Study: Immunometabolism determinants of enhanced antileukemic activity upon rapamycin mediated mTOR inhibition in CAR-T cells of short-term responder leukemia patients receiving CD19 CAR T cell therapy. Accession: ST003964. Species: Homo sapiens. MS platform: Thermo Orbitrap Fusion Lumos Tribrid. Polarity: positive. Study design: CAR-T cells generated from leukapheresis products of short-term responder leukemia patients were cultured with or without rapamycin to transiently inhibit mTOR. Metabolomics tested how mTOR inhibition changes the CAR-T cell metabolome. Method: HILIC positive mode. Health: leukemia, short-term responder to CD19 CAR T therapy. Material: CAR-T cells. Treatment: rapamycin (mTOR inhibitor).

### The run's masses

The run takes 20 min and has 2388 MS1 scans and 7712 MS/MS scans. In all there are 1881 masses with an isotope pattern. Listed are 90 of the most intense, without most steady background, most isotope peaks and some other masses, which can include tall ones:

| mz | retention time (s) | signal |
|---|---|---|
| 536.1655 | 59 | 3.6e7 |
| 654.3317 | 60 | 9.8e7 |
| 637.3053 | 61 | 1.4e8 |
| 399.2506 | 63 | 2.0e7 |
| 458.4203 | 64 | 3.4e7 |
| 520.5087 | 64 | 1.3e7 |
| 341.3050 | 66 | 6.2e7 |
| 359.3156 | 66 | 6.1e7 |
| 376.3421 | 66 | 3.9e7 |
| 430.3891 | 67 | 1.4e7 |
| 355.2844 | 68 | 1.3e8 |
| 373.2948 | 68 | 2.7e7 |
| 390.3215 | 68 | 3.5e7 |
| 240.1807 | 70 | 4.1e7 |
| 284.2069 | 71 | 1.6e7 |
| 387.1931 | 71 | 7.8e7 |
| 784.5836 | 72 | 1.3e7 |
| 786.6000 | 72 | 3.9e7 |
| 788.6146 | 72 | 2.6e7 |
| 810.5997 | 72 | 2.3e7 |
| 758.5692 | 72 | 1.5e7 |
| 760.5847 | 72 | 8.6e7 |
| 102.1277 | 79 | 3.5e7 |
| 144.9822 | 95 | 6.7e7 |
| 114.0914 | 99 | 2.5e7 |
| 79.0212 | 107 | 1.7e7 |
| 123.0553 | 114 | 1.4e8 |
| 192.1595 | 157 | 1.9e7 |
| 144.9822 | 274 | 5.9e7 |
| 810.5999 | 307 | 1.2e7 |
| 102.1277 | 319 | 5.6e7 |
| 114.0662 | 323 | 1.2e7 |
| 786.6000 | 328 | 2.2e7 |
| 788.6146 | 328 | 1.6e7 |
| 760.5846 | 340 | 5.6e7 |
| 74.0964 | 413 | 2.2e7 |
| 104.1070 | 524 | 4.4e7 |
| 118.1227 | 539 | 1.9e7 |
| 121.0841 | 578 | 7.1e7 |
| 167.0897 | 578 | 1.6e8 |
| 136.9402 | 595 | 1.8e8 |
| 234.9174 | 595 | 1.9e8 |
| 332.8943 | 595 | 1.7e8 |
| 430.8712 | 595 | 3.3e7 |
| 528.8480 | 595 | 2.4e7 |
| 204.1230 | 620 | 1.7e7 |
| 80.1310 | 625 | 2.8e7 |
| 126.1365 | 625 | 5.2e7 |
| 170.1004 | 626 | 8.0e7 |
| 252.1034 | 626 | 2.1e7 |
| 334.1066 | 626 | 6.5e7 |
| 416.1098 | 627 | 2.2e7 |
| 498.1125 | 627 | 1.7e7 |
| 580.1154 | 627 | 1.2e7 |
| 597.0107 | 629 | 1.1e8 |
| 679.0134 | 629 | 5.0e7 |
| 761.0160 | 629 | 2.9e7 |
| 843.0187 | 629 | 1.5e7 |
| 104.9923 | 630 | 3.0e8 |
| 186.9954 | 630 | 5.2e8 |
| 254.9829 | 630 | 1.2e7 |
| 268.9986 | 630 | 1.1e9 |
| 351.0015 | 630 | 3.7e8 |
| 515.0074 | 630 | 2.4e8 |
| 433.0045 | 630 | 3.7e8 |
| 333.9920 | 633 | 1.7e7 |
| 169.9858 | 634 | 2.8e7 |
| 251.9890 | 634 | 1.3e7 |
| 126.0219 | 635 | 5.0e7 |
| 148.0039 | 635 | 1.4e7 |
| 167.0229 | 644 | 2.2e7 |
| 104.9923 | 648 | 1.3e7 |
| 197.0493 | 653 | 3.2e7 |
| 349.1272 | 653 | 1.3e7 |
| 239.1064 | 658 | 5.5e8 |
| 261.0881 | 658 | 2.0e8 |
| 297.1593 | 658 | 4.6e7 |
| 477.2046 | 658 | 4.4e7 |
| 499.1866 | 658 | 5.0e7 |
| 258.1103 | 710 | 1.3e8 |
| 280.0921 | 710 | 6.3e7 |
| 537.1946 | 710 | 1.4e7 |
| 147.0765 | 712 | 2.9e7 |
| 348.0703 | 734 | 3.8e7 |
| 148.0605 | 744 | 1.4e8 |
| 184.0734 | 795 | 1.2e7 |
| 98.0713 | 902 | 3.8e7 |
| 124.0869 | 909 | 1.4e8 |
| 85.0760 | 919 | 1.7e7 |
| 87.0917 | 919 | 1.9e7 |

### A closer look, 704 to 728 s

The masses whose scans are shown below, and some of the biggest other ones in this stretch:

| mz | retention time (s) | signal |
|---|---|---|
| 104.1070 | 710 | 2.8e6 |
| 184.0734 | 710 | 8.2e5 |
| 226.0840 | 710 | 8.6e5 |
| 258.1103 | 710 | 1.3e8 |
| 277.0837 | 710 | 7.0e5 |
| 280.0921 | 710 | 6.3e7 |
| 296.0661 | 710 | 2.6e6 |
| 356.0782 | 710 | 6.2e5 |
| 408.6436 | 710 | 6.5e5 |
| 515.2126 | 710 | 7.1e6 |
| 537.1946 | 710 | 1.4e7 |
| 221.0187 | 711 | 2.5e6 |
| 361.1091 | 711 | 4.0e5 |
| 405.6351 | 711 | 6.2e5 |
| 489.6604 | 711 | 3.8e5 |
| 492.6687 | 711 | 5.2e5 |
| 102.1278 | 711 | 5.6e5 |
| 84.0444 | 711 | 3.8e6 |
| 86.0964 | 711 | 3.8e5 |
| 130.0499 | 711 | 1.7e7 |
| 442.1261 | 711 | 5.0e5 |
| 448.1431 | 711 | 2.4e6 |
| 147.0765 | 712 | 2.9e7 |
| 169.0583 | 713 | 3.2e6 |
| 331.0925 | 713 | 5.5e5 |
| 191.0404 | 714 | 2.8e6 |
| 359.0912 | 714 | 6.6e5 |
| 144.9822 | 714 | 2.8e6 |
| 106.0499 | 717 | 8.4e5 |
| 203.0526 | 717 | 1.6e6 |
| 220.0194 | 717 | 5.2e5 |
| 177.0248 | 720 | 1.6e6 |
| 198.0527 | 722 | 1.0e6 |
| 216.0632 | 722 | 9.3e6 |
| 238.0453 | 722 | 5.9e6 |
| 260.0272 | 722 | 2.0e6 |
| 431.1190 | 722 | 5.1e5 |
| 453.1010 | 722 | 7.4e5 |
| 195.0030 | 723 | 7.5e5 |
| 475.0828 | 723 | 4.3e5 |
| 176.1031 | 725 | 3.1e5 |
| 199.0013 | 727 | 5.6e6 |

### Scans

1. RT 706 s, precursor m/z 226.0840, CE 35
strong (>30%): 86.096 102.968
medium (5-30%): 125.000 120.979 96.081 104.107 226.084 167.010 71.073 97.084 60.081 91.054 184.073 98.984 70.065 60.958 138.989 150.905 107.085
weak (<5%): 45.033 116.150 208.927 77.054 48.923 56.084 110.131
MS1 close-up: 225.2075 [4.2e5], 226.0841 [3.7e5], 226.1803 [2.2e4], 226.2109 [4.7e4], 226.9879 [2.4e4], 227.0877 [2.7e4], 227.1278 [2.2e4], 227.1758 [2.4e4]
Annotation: Ion formula probably C7H17NO5P+.
Ranked candidates for C7H17NO5P [M]+:
- 2-[acetyloxy(hydroxy)phosphoryl]oxyethyl-trimethylazanium, CC(=O)OP(=O)(O)OCC[N+](C)(C)C (0.11)
- 2-[hydroxy(2-oxoethoxy)phosphoryl]oxyethyl-trimethylazanium, C[N+](C)(C)CCOP(=O)(O)OCC=O (0.08)
- not listed (0.81)
Annotated peaks:
- 45.033 = C2H5O+
- 60.081 = C3H10N+
- 70.065 = C4H8N+
- 86.096 = C5H12N+
- 91.054 = C7H7+
- 96.081 = C6H10N+
- 98.984 = H4O4P+
- 104.107 = C5H14NO+
- 125.000 = C2H6O4P+
- 167.010 = C4H8O5P+
- 184.073 = C5H15NO4P+
- 226.084 = C7H17NO5P+ (precursor)

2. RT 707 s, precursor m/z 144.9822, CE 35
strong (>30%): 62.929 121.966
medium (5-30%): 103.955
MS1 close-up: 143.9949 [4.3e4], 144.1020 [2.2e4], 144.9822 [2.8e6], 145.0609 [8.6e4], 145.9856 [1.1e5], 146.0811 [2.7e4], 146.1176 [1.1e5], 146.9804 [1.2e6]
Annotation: Reads as inorganic or metal-containing ion.

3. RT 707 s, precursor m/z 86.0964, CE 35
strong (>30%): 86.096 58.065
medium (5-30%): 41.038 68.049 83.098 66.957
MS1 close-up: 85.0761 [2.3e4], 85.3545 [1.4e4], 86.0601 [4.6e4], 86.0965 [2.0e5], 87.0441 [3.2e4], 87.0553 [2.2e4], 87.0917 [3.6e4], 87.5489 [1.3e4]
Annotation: C5H12N+; most likely C5H11N as [M+H]+. No structure assigned.
Annotated peaks:
- 41.038 = C3H5+
- 58.065 = C3H8N+
- 86.096 = C5H12N+ (precursor)

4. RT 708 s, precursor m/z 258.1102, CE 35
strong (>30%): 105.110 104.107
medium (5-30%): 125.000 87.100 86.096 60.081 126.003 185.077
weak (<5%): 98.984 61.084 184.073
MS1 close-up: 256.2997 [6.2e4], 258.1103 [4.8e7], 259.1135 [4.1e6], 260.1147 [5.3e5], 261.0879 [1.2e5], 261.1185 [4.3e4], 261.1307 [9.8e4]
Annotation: Ion formula C8H21NO6P+; adduct and structure open. Much of the strong signal is not assigned to this ion.

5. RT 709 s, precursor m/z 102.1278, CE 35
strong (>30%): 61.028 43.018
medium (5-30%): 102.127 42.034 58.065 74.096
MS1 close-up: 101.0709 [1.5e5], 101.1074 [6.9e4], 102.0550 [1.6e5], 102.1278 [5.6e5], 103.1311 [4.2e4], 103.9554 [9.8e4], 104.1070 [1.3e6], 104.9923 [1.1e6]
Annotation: Ion formula C6H16N+; adduct and structure open. Much of the strong signal is not assigned to this ion.

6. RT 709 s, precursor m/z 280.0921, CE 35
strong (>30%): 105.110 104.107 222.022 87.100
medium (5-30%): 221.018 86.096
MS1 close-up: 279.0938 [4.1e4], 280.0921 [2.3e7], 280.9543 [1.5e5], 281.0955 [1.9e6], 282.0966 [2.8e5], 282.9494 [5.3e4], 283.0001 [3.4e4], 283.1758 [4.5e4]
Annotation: Comes out with scan 4, and the two masses fit one molecule, C8H20NO6P, as [M+H]+ there and [M+Na]+ here. That would make the ion C8H20NNaO6P+.

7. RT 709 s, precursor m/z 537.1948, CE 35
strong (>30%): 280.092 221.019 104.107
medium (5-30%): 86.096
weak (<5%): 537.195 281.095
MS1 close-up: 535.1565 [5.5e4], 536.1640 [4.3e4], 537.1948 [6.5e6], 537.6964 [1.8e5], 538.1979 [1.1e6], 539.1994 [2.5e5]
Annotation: Comes out with scan 4, and the two masses fit one molecule, C8H20NO6P, as [M+H]+ there and [2M+Na]+ here. So this ion is probably C16H40N2NaO12P2+.
Annotated peaks:
- 86.096 = C5H12N+
- 104.107 = C5H14NO+
- 280.092 = C8H20NNaO6P+
- 537.195 = C16H40N2NaO12P2+ (precursor)

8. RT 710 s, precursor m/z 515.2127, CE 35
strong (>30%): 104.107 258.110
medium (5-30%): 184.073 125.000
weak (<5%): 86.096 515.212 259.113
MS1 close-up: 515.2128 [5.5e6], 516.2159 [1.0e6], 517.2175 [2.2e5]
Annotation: Elutes with scan 4, and the two masses fit one molecule, C8H20NO6P, as [M+H]+ there and [2M+H]+ here. So this ion is probably C16H41N2O12P2+.
Annotated peaks:
- 86.096 = C5H12N+
- 104.107 = C5H14NO+
- 125.000 = C2H6O4P+
- 184.073 = C5H15NO4P+
- 258.110 = C8H21NO6P+
- 515.212 = C16H41N2O12P2+ (precursor)

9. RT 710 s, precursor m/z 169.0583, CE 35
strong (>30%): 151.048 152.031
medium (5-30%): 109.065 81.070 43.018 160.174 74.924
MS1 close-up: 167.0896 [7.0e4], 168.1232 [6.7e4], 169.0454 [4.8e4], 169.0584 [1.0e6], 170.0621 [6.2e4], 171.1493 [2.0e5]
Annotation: [M+Na]+ of C5H10N2O3, probably Glutamine, NC(=O)CCC(N)C(=O)O. Likely class: Carboxylic acids and derivatives.
Ranked candidates for C5H10N2O3 [M+Na]+:
- Glutamine, NC(=O)CCC(N)C(=O)O (0.86)
- not listed (0.14)
Annotated peaks:
- 43.018 = C2H3O+
- 151.048 = C5H8N2NaO2+
- 152.031 = C5H7NNaO3+

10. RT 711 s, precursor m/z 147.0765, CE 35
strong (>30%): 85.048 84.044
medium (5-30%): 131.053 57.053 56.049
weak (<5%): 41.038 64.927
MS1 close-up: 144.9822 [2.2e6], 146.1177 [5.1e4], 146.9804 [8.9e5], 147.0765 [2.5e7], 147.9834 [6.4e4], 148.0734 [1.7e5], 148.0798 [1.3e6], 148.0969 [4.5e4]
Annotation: Comes out with scan 9, and the two masses fit one molecule, C5H10N2O3, as [M+Na]+ there and [M+H]+ here. So this ion is probably C5H11N2O3+.

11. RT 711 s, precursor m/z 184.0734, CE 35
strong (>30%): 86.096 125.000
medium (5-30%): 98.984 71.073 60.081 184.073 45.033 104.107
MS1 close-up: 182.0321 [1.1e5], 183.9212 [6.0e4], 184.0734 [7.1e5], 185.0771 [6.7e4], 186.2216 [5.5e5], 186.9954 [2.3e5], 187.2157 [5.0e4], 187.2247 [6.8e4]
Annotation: Ion formula C5H15NO4P+; adduct and structure open.
Annotated peaks:
- 45.033 = C2H5O+
- 60.081 = C3H10N+
- 86.096 = C5H12N+
- 98.984 = H4O4P+
- 104.107 = C5H14NO+
- 125.000 = C2H6O4P+
- 184.073 = C5H15NO4P+ (precursor)

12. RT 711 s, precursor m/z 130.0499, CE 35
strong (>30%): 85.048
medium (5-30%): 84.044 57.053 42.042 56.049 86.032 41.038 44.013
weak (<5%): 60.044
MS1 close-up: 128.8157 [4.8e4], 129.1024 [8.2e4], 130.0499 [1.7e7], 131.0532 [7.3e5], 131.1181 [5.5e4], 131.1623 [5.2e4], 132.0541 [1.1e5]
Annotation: Ion formula C5H8NO3+; adduct and structure open. Much of the strong signal is not assigned to this ion.

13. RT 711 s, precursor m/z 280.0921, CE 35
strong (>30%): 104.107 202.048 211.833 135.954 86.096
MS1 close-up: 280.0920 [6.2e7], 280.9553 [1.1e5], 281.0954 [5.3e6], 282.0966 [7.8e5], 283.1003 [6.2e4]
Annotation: Appears at about the same time as scan 4, and the two masses fit one molecule, C8H20NO6P, as [M+H]+ there and [M+Na]+ here. [M+Na]+ of C8H20NO6P; best candidate, uncertain: Glycero-3-phosphocholine, C[N+](C)(C)CCOP(=O)([O-])OCC(O)CO. Likely class: Glycerophospholipids.
Ranked candidates for C8H20NO6P [M+Na]+:
- Glycero-3-phosphocholine, C[N+](C)(C)CCOP(=O)([O-])OCC(O)CO (0.68)
- beta-glycerylphosphocholine, C[N+](C)(C)CCOP(=O)([O-])OC(CO)CO (0.12)
- CC(COP(=O)(O)OCC(O)CO)N(C)C (0.03)
- not listed (0.17)
Annotated peaks:
- 86.096 = C5H12N+
- 104.107 = C5H14NO+
- 202.048 = C4H13NO6P+

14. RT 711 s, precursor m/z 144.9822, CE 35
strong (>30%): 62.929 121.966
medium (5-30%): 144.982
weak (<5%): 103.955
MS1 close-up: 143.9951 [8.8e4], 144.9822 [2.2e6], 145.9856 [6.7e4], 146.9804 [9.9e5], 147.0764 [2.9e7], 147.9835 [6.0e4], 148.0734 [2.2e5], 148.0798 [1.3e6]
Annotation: Reads as inorganic or metal-containing ion.

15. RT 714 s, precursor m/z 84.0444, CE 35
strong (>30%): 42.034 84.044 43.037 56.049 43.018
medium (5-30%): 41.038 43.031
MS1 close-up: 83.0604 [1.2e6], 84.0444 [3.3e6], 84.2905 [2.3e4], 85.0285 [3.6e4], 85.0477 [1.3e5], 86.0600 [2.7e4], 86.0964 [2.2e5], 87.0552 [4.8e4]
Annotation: Comes out with scan 12, whose fragments include this mass, so it may be a piece formed before the scan. Going by this scan only: Ion formula C4H6NO+; adduct and structure open. Possibly formed in the source.
Annotated peaks:
- 41.038 = C3H5+
- 42.034 = C2H4N+
- 43.018 = C2H3O+
- 56.049 = C3H6N+
- 84.044 = C4H6NO+ (precursor)

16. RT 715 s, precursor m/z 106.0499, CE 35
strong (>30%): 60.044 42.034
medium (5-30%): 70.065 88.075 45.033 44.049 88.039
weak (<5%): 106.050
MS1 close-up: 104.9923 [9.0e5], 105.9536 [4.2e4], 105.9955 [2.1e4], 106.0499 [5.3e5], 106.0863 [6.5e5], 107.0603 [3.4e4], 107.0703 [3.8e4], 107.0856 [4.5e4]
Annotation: Formula C3H7NO3, ion [M+H]+. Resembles SERINE (NC(CO)C(=O)O) but not peak for peak; possibly an isomer. (Organic acids and derivatives > Carboxylic acids and derivatives).
Annotated peaks:
- 42.034 = C2H4N+
- 44.049 = C2H6N+
- 60.044 = C2H6NO+
- 88.039 = C3H6NO2+
- 106.050 = C3H8NO3+ (precursor)

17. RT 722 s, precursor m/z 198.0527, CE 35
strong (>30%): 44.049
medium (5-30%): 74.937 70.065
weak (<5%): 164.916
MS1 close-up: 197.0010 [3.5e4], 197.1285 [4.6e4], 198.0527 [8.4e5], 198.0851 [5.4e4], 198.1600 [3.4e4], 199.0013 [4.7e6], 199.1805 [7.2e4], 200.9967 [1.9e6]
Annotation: Ion formula C5H13NO5P+; adduct and structure open. This ion alone may not settle the call.
Annotated peaks:
- 44.049 = C2H6N+
- 70.065 = C4H8N+

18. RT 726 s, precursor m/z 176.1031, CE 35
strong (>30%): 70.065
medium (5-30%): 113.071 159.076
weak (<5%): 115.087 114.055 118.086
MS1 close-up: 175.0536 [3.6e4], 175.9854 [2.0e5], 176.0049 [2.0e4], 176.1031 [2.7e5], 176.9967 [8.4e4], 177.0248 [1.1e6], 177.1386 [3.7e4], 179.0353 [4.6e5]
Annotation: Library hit: Citrulline; C6H13N3O3; [M+H]+; N=C(O)NCCCC(N)C(=O)O. Belongs to Carboxylic acids and derivatives.
Annotated peaks:
- 70.065 = C4H8N+
- 113.071 = C5H9N2O+
- 114.055 = C5H8NO2+
- 115.087 = C5H11N2O+
- 159.076 = C6H11N2O3+

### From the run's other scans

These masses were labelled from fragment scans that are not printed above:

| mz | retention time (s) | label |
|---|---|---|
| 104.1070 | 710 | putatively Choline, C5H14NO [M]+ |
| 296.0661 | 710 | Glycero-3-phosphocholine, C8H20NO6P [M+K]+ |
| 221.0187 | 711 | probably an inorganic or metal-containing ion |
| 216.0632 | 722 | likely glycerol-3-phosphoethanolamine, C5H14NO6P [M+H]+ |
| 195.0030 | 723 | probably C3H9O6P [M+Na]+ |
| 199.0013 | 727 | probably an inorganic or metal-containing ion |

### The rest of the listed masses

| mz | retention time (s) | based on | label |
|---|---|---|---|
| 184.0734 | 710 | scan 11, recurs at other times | C5H15NO4P+ (perhaps background, or a peak's tail) |
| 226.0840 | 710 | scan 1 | tentatively C7H17NO5P+ |
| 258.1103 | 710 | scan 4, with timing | probably [M+H]+ of the molecule that gives 296.0661 (Glycero-3-phosphocholine) |
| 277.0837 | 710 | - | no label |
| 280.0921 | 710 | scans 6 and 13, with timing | probably [M+Na]+ of the molecule that gives 296.0661 (Glycero-3-phosphocholine) |
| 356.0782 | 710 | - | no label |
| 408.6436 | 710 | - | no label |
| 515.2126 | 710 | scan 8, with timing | probably [2M+H]+ of the molecule that gives 296.0661 (Glycero-3-phosphocholine) |
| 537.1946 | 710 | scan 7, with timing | probably [2M+Na]+ of the molecule that gives 296.0661 (Glycero-3-phosphocholine) |
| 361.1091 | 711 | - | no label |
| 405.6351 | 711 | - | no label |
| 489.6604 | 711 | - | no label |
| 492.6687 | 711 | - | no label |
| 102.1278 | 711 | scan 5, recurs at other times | probably C6H16N+ (the spectrum may be mixed) (perhaps background, or a peak's tail) |
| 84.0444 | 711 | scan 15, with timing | C4H6NO+, probably an in-source fragment of the molecule that gives 130.0499 (C5H8NO3+) |
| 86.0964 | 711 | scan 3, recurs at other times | probably C5H11N [M+H]+ (perhaps background, or a peak's tail) |
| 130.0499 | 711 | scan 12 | probably C5H8NO3+ (the spectrum may be mixed) |
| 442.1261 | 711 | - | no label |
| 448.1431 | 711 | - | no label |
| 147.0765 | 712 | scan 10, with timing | probably [M+H]+ of the molecule that gives 169.0583 (likely Glutamine) |
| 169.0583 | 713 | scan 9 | likely Glutamine, C5H10N2O3 [M+Na]+ |
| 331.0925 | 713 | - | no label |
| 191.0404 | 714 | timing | probably [M+2Na-H]+ of the molecule that gives 169.0583 (likely Glutamine) |
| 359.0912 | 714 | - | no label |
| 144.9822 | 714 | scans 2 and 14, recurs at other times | probably an inorganic or metal-containing ion (perhaps background, or a peak's tail) |
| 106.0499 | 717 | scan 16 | tentatively SERINE or an isomer, C3H7NO3 [M+H]+ |
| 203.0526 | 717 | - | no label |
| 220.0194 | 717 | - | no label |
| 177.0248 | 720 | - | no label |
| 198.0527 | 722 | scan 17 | probably C5H13NO5P+ |
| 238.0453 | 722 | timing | probably [M+Na]+ of the molecule that gives 216.0632 (likely glycerol-3-phosphoethanolamine) |
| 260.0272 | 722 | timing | probably [M+2Na-H]+ of the molecule that gives 216.0632 (likely glycerol-3-phosphoethanolamine) |
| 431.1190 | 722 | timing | probably [2M+H]+ of the molecule that gives 216.0632 (likely glycerol-3-phosphoethanolamine) |
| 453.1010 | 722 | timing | probably [2M+Na]+ of the molecule that gives 216.0632 (likely glycerol-3-phosphoethanolamine) |
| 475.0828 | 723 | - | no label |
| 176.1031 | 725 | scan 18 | putatively Citrulline, C6H13N3O3 [M+H]+ |

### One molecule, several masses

- At 710 s, 5 masses probably come from one molecule, Glycero-3-phosphocholine (C8H20NO6P): 296.0661 [M+K]+, 258.1103 [M+H]+, 280.0921 [M+Na]+, 515.2126 [2M+H]+ and 537.1946 [2M+Na]+.
- At 713 s, 3 masses probably come from one molecule, likely Glutamine (C5H10N2O3): 169.0583 [M+Na]+, 147.0765 [M+H]+ and 191.0404 [M+2Na-H]+.
- At 722 s, 5 masses probably come from one molecule, likely glycerol-3-phosphoethanolamine (C5H14NO6P): 216.0632 [M+H]+, 238.0453 [M+Na]+, 260.0272 [M+2Na-H]+, 431.1190 [2M+H]+ and 453.1010 [2M+Na]+.